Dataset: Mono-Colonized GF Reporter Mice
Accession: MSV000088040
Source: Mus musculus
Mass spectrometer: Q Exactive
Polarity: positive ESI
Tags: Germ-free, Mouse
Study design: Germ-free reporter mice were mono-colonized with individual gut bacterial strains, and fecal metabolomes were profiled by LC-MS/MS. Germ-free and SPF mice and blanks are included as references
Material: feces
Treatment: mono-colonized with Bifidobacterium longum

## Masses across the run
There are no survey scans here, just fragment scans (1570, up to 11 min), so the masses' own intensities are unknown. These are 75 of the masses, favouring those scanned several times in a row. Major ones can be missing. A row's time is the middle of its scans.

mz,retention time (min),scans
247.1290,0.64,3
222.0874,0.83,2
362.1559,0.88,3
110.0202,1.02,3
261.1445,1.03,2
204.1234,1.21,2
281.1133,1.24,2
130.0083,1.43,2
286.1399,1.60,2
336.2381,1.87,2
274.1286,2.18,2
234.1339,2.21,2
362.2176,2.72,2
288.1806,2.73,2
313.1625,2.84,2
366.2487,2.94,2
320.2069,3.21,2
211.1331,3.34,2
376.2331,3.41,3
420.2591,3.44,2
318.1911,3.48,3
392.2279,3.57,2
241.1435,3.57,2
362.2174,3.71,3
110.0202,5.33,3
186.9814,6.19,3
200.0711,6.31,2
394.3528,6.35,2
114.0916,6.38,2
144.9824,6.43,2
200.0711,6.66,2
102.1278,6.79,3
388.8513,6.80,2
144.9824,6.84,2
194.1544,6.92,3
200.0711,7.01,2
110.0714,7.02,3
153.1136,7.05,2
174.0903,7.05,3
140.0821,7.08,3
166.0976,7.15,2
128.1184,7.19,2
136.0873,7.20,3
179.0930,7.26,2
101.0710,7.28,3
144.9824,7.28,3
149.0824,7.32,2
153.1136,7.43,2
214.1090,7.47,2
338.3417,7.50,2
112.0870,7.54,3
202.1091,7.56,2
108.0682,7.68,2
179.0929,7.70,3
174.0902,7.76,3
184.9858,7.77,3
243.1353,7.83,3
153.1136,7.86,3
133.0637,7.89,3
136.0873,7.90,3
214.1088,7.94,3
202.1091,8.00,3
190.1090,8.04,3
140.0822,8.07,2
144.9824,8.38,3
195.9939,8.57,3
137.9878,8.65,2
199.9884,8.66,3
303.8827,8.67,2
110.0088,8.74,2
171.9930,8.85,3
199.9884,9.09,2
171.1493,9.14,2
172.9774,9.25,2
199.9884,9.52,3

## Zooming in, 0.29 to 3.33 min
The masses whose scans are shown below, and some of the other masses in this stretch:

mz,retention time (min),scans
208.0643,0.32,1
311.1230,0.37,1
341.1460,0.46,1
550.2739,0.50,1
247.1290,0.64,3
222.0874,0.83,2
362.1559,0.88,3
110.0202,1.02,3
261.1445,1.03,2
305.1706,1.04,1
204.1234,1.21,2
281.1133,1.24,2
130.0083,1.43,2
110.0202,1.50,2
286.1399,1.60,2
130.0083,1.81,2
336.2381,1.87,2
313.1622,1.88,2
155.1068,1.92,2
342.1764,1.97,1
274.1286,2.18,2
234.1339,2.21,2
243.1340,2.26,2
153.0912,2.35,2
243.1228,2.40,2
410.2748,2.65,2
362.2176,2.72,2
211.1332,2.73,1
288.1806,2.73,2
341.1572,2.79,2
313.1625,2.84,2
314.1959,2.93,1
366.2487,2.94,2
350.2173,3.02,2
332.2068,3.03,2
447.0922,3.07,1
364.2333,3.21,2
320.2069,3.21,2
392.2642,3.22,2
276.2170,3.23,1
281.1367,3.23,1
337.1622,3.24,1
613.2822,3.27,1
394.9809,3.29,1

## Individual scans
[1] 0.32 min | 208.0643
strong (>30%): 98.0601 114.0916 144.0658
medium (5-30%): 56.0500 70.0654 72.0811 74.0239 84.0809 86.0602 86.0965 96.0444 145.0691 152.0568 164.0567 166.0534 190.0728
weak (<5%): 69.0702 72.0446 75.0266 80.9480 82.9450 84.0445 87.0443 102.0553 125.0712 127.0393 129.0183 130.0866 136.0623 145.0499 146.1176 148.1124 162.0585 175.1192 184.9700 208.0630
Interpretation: C7H14NO4S+; most likely C7H13NO4S as [M+H]+. No structure assigned. Likely class: Carboxylic acids and derivatives.
Fragment ions:
  56.0500: C3H6N+
  70.0654: C4H8N+
  72.0446: C3H6NO+
  72.0811: C4H10N+
  74.0239: C2H4NO2+
  84.0809: C5H10N+
  86.0602: C4H8NO+
  86.0965: C5H12N+
  96.0444: C5H6NO+
  98.0601: C5H8NO+
  114.0916: C6H12NO+ loss of CH2O3S
  144.0658: C6H10NO3+ loss of CH4OS
  166.0534: C5H12NO3S+ loss of C2H2O
  208.0630: precursor
Structure candidates for C7H13NO4S [M+H]+, most likely first:
  N-Acetylmethionine sulfoxide, CC(=O)NC(CCS(C)=O)C(=O)O: 16%
  other: 84%

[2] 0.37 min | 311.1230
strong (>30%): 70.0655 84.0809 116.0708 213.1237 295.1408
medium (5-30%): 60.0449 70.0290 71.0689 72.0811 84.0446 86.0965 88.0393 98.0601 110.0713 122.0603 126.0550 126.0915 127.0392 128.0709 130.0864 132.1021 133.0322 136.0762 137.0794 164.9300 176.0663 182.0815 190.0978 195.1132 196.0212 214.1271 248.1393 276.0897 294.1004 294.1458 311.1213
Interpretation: C14H19N2O6+; most likely C14H18N2O6 as [M+H]+. No structure assigned.
Fragment ions:
  60.0449: C2H6NO+
  70.0290: C3H4NO+
  70.0655: C4H8N+
  72.0811: C4H10N+
  84.0446: C4H6NO+
  84.0809: C5H10N+
  86.0965: C5H12N+
  88.0393: C3H6NO2+
  98.0601: C5H8NO+
  116.0708: C5H10NO2+
  122.0603: C7H8NO+
  126.0550: C6H8NO2+
  126.0915: C7H12NO+
  127.0392: C6H7O3+
  128.0709: C6H10NO2+
  130.0864: C6H12NO2+
  132.1021: C6H14NO2+
  136.0762: C8H10NO+
  182.0815: C9H12NO3+
  195.1132: C10H15N2O2+
  213.1237: C10H17N2O3+ loss of C4H2O3
  311.1213: precursor
Structure candidates for C14H18N2O6 [M+H]+, most likely first:
  tyrosylglutamic acid, NC(Cc1ccc(O)cc1)C(=O)NC(CCC(=O)O)C(=O)O: 49%
  other: 51%

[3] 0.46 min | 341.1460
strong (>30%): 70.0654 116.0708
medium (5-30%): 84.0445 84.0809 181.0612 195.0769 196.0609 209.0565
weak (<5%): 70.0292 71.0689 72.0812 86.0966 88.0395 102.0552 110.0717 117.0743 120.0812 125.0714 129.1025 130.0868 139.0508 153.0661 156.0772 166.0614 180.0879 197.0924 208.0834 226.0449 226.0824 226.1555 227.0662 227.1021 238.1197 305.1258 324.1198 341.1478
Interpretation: C14H21N4O6+; most likely C14H20N4O6 as [M+H]+. No structure assigned.
Fragment ions:
  70.0654: C4H8N+
  84.0445: C4H6NO+
  84.0809: C5H10N+
  116.0708: C5H10NO2+
  181.0612: C8H9N2O3+
  195.0769: C9H11N2O3+
  196.0609: C9H10NO4+
  209.0565: C9H9N2O4+
  341.1478: precursor
Structure candidates, most likely first:
  NC(=O)CC(NC(=O)C1CCC(=O)N1)C(=O)N1CCCC1C(=O)O as [M+H]+ (in silico): 16%
  Glu-Asn-Pro, NC(=O)CC(NC(=O)C(N)CCC(=O)O)C(=O)N1CCCC1C(=O)O as [M+H-H2O]+: 4%
  other: 80%

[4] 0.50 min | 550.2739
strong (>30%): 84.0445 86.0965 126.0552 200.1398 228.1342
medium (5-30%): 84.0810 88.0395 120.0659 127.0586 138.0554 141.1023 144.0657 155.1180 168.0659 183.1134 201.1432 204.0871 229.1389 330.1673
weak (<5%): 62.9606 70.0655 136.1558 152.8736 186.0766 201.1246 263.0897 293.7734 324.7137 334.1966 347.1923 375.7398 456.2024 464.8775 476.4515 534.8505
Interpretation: C22H40N5O11+; most likely C22H39N5O11 as [M+H]+. No structure assigned.
Fragment ions:
  70.0655: C4H8N+
  84.0445: C4H6NO+
  84.0810: C5H10N+
  86.0965: C5H12N+
  88.0395: C3H6NO2+
  120.0659: C4H10NO3+
  126.0552: C6H8NO2+
  138.0554: C7H8NO2+
  141.1023: C7H13N2O+
  144.0657: C6H10NO3+
  155.1180: C8H15N2O+
  168.0659: C8H10NO3+
  183.1134: C9H15N2O2+
  186.0766: C8H12NO4+
  200.1398: C9H18N3O2+
  204.0871: C8H14NO5+
  228.1342: C10H18N3O3+
  330.1673: C14H24N3O6+
  347.1923: C14H27N4O6+
Structure candidates for C22H39N5O11 [M+H]+, most likely first:
  CCC(C)C(NC(=O)C(N)CC(=O)NC1OC(CO)C(O)C(O)C1NC(C)=O)C(=O)NC(C(=O)O)C(C)O (in silico): 8%
  CCC(C)C(NC(=O)C(N)CC(N)=O)C(=O)NC(C(=O)O)C(C)OC1OC(CO)C(O)C(O)C1NC(C)=O (in silico): 3%
  other: 89%

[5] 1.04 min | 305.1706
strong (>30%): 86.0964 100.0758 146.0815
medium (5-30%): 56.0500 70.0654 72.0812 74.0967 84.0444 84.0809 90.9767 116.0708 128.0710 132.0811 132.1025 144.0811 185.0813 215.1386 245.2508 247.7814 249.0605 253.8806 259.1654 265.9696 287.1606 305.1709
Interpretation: C13H25N2O6+; most likely C13H24N2O6 as [M+H]+. No structure assigned. Likely class: Carboxylic acids and derivatives.
Fragment ions:
  56.0500: C3H6N+
  70.0654: C4H8N+
  72.0812: C4H10N+
  74.0967: C4H12N+
  84.0444: C4H6NO+
  84.0809: C5H10N+
  86.0964: C5H12N+
  100.0758: C5H10NO+
  116.0708: C5H10NO2+
  128.0710: C6H10NO2+
  132.0811: C9H10N+
  132.1025: C6H14NO2+
  144.0811: C10H10N+
  146.0815: C6H12NO3+
  185.0813: C9H13O4+
  215.1386: C10H19N2O3+ loss of C3H6O3
  259.1654: C12H23N2O4+ loss of CH2O2
  287.1606: C13H23N2O5+ loss of H2O
  305.1709: precursor

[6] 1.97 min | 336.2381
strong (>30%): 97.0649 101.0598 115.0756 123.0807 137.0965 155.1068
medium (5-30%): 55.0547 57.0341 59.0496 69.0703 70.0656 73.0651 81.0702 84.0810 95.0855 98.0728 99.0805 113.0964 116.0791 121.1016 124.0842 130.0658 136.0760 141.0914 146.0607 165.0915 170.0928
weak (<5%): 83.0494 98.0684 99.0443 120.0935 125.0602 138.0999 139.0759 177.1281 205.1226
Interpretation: The ion is C16H34NO6+.
Fragment ions:
  55.0547: C4H7+
  57.0341: C3H5O+
  59.0496: C3H7O+
  69.0703: C5H9+
  73.0651: C4H9O+
  81.0702: C6H9+
  83.0494: C5H7O+
  95.0855: C7H11+
  97.0649: C6H9O+
  99.0443: C5H7O2+
  99.0805: C6H11O+
  101.0598: C5H9O2+
  113.0964: C7H13O+
  115.0756: C6H11O2+
  121.1016: C9H13+
  123.0807: C8H11O+
  137.0965: C9H13O+
  139.0759: C8H11O2+
  141.0914: C8H13O2+
  155.1068: C9H15O2+
  165.0915: C10H13O2+

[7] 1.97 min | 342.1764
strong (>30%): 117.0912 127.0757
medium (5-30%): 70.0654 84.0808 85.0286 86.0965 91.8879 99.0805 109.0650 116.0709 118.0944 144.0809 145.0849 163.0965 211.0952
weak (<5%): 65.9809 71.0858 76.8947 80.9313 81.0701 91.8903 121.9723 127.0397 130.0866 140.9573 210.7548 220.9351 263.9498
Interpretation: The ion is C13H28NO9+.
Fragment ions:
  81.0701: C6H9+
  85.0286: C4H5O2+
  99.0805: C6H11O+
  109.0650: C7H9O+
  117.0912: C6H13O2+
  127.0397: C6H7O3+
  127.0757: C7H11O2+
  163.0965: C7H15O4+

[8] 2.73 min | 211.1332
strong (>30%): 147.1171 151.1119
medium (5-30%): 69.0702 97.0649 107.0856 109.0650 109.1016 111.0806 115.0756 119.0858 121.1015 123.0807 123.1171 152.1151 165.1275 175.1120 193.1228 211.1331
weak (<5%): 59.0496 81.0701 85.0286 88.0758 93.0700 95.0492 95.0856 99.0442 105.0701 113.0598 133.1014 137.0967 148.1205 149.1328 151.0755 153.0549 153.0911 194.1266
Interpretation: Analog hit: Methyl jasmonate | CCC=CCC1C(=O)CCC1CC(=O)OC | [M+H]+ | delta -14.0157 | -CH2. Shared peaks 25, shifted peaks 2. Formula C12H18O3, [M+H]+. The scaffold is a hypothesis.
Fragment ions:
  69.0702: C5H9+
  81.0701: C6H9+
  93.0700: C7H9+
  95.0492: C6H7O+
  95.0856: C7H11+
  97.0649: C6H9O+
  105.0701: C8H9+
  107.0856: C8H11+
  109.0650: C7H9O+
  109.1016: C8H13+
  111.0806: C7H11O+
  119.0858: C9H11+ loss of C3H8O3
  121.1015: C9H13+ loss of C3H6O3
  123.0807: C8H11O+ loss of C4H8O2
  123.1171: C9H15+ loss of C3H4O3
  133.1014: C10H13+ loss of C2H6O3
  137.0967: C9H13O+ loss of C3H6O2
  147.1171: C11H15+ loss of CH2O2 + H2O
  149.1328: C11H17+ loss of CH2O3
  151.0755: C9H11O2+ loss of C3H8O
  151.1119: C10H15O+ loss of C2H4O2
  165.1275: C11H17O+ loss of CH2O2
  175.1120: C12H15O+ loss of 2 H2O
  193.1228: C12H17O2+ loss of H2O
  211.1331: precursor

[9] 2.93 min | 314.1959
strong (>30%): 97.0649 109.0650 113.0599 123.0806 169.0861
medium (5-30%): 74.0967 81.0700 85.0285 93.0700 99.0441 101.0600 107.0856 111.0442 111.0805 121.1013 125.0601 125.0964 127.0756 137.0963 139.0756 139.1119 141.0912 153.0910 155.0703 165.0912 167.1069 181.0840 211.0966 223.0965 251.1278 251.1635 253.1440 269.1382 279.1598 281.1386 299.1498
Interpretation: The ion is C16H28NO5+.
Fragment ions:
  81.0700: C6H9+
  85.0285: C4H5O2+
  93.0700: C7H9+
  97.0649: C6H9O+
  99.0441: C5H7O2+
  101.0600: C5H9O2+
  107.0856: C8H11+
  109.0650: C7H9O+
  111.0442: C6H7O2+
  111.0805: C7H11O+
  113.0599: C6H9O2+
  121.1013: C9H13+
  123.0806: C8H11O+
  125.0601: C7H9O2+
  125.0964: C8H13O+
  127.0756: C7H11O2+
  137.0963: C9H13O+
  139.0756: C8H11O2+
  139.1119: C9H15O+
  141.0912: C8H13O2+
  153.0910: C9H13O2+
  155.0703: C8H11O3+
  165.0912: C10H13O2+
  167.1069: C10H15O2+
  169.0861: C9H13O3+
  211.0966: C11H15O4+
  251.1278: C14H19O4+
  253.1440: C14H21O4+ loss of C2H7NO
  269.1382: C14H21O5+ loss of C2H7N
  279.1598: C16H23O4+ loss of H2O + NH3

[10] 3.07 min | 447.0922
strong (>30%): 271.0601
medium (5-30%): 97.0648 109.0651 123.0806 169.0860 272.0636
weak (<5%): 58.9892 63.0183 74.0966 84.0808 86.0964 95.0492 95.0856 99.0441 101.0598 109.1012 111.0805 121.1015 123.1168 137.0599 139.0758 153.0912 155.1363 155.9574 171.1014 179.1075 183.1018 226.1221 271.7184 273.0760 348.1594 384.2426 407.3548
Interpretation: C21H19O11+; most likely C21H18O11 as [M+H]+. No structure assigned.
Fragment ions:
  97.0648: C6H9O+
  109.0651: C7H9O+
  123.0806: C8H11O+
  169.0860: C9H13O3+
  271.0601: C15H11O5+
Structure candidates for C21H18O11 [M+H]+, most likely first:
  apigenin-7-O-glucuronide, O=C(O)C1OC(Oc2cc(O)c3c(=O)cc(-c4ccc(O)cc4)oc3c2)C(O)C(O)C1O: 7%
  O=C(O)C1OC(Oc2ccc(-c3cc(=O)c4c(O)cc(O)cc4o3)cc2)C(O)C(O)C1O: 3%
  other: 90%

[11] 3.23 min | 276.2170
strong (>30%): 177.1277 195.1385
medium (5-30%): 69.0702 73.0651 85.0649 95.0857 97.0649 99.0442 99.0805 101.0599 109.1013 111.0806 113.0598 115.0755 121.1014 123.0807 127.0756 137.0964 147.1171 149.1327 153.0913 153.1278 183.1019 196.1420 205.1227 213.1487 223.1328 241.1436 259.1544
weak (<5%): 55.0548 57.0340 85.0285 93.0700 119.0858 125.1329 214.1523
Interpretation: C14H30NO4+; most likely C14H26O4 as [M+NH4]+. No structure assigned.
Fragment ions:
  55.0548: C4H7+
  57.0340: C3H5O+
  69.0702: C5H9+
  73.0651: C4H9O+
  85.0285: C4H5O2+
  85.0649: C5H9O+
  93.0700: C7H9+
  95.0857: C7H11+
  97.0649: C6H9O+
  99.0442: C5H7O2+
  99.0805: C6H11O+
  101.0599: C5H9O2+
  109.1013: C8H13+
  111.0806: C7H11O+
  113.0598: C6H9O2+
  115.0755: C6H11O2+
  119.0858: C9H11+
  121.1014: C9H13+
  123.0807: C8H11O+
  125.1329: C9H17+
  127.0756: C7H11O2+
  137.0964: C9H13O+
  147.1171: C11H15+
  149.1327: C11H17+
  177.1277: C12H17O+
  195.1385: C12H19O2+
  213.1487: C12H21O3+

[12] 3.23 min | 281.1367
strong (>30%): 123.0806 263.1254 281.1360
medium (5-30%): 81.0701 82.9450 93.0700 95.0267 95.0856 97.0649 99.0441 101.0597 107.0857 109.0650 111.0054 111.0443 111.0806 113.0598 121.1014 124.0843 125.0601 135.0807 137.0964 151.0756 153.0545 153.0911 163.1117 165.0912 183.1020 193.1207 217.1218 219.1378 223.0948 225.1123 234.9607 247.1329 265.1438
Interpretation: Ion formula probably C13H22NaO5+. A better scan would help confirm this.
Fragment ions:
  81.0701: C6H9+
  93.0700: C7H9+
  95.0856: C7H11+
  97.0649: C6H9O+
  99.0441: C5H7O2+
  101.0597: C5H9O2+
  107.0857: C8H11+
  109.0650: C7H9O+
  111.0054: C3H4NaO3+
  111.0443: C6H7O2+
  111.0806: C7H11O+
  113.0598: C6H9O2+
  121.1014: C9H13+
  123.0806: C8H11O+
  125.0601: C7H9O2+
  135.0807: C9H11O+
  137.0964: C9H13O+
  151.0756: C9H11O2+
  153.0545: C8H9O3+
  153.0911: C9H13O2+
  163.1117: C11H15O+
  165.0912: C10H13O2+
  183.1020: C10H15O3+ loss of C3H7NaO2
  193.1207: C10H18NaO2+ loss of C3H4O3
  223.0948: C10H16NaO4+ loss of C3H6O
  225.1123: C12H17O4+
  263.1254: C13H20NaO4+ loss of H2O
  281.1360: precursor

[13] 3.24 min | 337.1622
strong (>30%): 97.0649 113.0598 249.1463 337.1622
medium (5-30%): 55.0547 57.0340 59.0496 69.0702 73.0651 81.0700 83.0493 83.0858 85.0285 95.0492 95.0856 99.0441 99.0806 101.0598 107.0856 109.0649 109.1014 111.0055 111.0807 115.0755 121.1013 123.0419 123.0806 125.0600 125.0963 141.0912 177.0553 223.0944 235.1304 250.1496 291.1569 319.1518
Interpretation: C16H26NaO6+; most likely C16H26O6 as [M+Na]+. No structure assigned.
Fragment ions:
  55.0547: C4H7+
  57.0340: C3H5O+
  59.0496: C3H7O+
  69.0702: C5H9+
  73.0651: C4H9O+
  81.0700: C6H9+
  83.0493: C5H7O+
  83.0858: C6H11+
  85.0285: C4H5O2+
  95.0492: C6H7O+
  95.0856: C7H11+
  97.0649: C6H9O+
  99.0441: C5H7O2+
  99.0806: C6H11O+
  101.0598: C5H9O2+
  107.0856: C8H11+
  109.0649: C7H9O+
  109.1014: C8H13+
  111.0055: C3H4NaO3+
  111.0807: C7H11O+
  113.0598: C6H9O2+
  115.0755: C6H11O2+
  121.1013: C9H13+
  123.0419: C5H8NaO2+
  123.0806: C8H11O+
  125.0600: C7H9O2+
  125.0963: C8H13O+
  141.0912: C8H13O2+
  177.0553: C10H9O3+
  223.0944: C10H16NaO4+
  235.1304: C12H20NaO3+
  249.1463: C13H22NaO3+ loss of C3H4O3
  291.1569: C15H24NaO4+ loss of CH2O2
  319.1518: C16H24NaO5+ loss of H2O
  337.1622: precursor

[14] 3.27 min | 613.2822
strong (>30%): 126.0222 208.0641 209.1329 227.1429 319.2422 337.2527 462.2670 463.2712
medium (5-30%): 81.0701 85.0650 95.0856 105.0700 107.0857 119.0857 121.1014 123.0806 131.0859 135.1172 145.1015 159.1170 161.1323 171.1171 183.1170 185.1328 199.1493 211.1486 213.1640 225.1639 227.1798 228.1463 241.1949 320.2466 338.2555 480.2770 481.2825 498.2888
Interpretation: Tentatively 3-Sulfocholyltaurine, CC(CCC(=O)NCCS(=O)(=O)O)C1CCC2C3C(O)CC4CC(OS(=O)(=O)O)CCC4(C)C3CC(O)C12C or a related isomer (C26H45NO10S2, [M+NH4]+).
Fragment ions:
  81.0701: C6H9+
  85.0650: C5H9O+
  95.0856: C7H11+
  105.0700: C8H9+
  107.0857: C8H11+
  119.0857: C9H11+
  121.1014: C9H13+
  123.0806: C8H11O+
  126.0222: C2H8NO3S+
  131.0859: C10H11+
  135.1172: C10H15+
  145.1015: C11H13+
  159.1170: C12H15+
  161.1323: C12H17+
  171.1171: C13H15+
  183.1170: C14H15+
  185.1328: C14H17+
  199.1493: C15H19+
  208.0641: C7H14NO4S+
  211.1486: C16H19+
  213.1640: C16H21+
  225.1639: C17H21+
  227.1429: C16H19O+
  227.1798: C17H23+
  241.1949: C18H25+
Structure candidates for C26H45NO10S2 [M+NH4]+, most likely first:
  3-Sulfocholyltaurine, CC(CCC(=O)NCCS(=O)(=O)O)C1CCC2C3C(O)CC4CC(OS(=O)(=O)O)CCC4(C)C3CC(O)C12C: 36%
  CC(CCC(=O)NCCS(=O)(=O)O)C1CCC2C3C(OS(=O)(=O)O)CC4CC(O)CCC4(C)C3CC(O)C12C: 10%
  other: 54%

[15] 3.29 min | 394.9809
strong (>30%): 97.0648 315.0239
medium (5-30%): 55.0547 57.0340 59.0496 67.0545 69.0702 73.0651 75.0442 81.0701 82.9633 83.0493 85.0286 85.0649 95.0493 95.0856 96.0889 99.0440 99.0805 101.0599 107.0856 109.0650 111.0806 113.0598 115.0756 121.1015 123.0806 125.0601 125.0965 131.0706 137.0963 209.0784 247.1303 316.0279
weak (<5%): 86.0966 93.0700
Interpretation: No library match. Formula: undetermined. Neutral losses: SO3 to 315.0239. Low-mass fragments fit 137.0963 C9H13O+, 131.0706 C6H11O3+, 125.0965 C8H13O+, 125.0601 C7H9O2+, 123.0806 C8H11O+, 121.1015 C9H13+, 115.0756 C6H11O2+, 113.0598 C6H9O2+, 111.0806 C7H11O+, 109.0650 C7H9O+, 107.0856 C8H11+, 101.0599 C5H9O2+, 99.0805 C6H11O+, 99.0440 C5H7O2+, 97.0648 C6H9O+, 95.0856 C7H11+, 95.0493 C6H7O+, 85.0649 C5H9O+, 85.0286 C4H5O2+, 83.0493 C5H7O+, 81.0701 C6H9+, 75.0442 C3H7O2+, 73.0651 C4H9O+, 69.0702 C5H9+, 67.0545 C5H7+, 59.0496 C3H7O+, 57.0340 C3H5O+, 55.0547 C4H7+.

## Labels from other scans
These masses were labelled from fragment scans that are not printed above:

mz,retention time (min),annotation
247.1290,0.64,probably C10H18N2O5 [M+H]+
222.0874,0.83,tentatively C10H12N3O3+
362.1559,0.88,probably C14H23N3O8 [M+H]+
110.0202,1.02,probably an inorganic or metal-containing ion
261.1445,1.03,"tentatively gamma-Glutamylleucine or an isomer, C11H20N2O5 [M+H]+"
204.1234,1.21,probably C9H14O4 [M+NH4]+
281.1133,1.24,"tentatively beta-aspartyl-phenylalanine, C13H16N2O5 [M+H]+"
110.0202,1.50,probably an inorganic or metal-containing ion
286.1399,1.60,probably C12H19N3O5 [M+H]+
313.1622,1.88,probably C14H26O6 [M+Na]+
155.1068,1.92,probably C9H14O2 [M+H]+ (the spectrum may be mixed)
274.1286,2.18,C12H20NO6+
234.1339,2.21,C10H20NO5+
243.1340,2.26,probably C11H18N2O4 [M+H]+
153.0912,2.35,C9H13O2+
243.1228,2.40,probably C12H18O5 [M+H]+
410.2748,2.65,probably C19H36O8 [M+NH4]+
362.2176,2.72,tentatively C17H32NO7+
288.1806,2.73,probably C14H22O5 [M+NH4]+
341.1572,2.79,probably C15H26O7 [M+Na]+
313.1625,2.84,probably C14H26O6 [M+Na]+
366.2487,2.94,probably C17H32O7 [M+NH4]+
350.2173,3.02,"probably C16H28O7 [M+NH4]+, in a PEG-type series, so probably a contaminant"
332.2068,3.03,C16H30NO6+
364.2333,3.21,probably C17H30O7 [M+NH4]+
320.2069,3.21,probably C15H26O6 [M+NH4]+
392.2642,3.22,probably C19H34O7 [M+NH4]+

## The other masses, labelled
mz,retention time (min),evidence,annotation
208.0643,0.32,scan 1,probably C7H13NO4S [M+H]+
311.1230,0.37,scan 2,probably C14H18N2O6 [M+H]+
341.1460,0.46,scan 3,probably C14H20N4O6 [M+H]+
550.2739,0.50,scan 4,probably C22H39N5O11 [M+H]+
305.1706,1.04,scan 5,probably C13H24N2O6 [M+H]+
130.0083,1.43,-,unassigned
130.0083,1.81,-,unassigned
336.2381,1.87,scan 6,C16H34NO6+
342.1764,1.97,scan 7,C13H28NO9+
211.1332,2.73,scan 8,probably C12H18O3 [M+H]+
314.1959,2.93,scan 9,C16H28NO5+
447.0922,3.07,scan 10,probably C21H18O11 [M+H]+
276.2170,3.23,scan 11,probably C14H26O4 [M+NH4]+
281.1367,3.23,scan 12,tentatively C13H22NaO5+
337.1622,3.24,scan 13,probably C16H26O6 [M+Na]+
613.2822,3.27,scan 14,"tentatively 3-Sulfocholyltaurine or an isomer, C26H45NO10S2 [M+NH4]+"
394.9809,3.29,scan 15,unassigned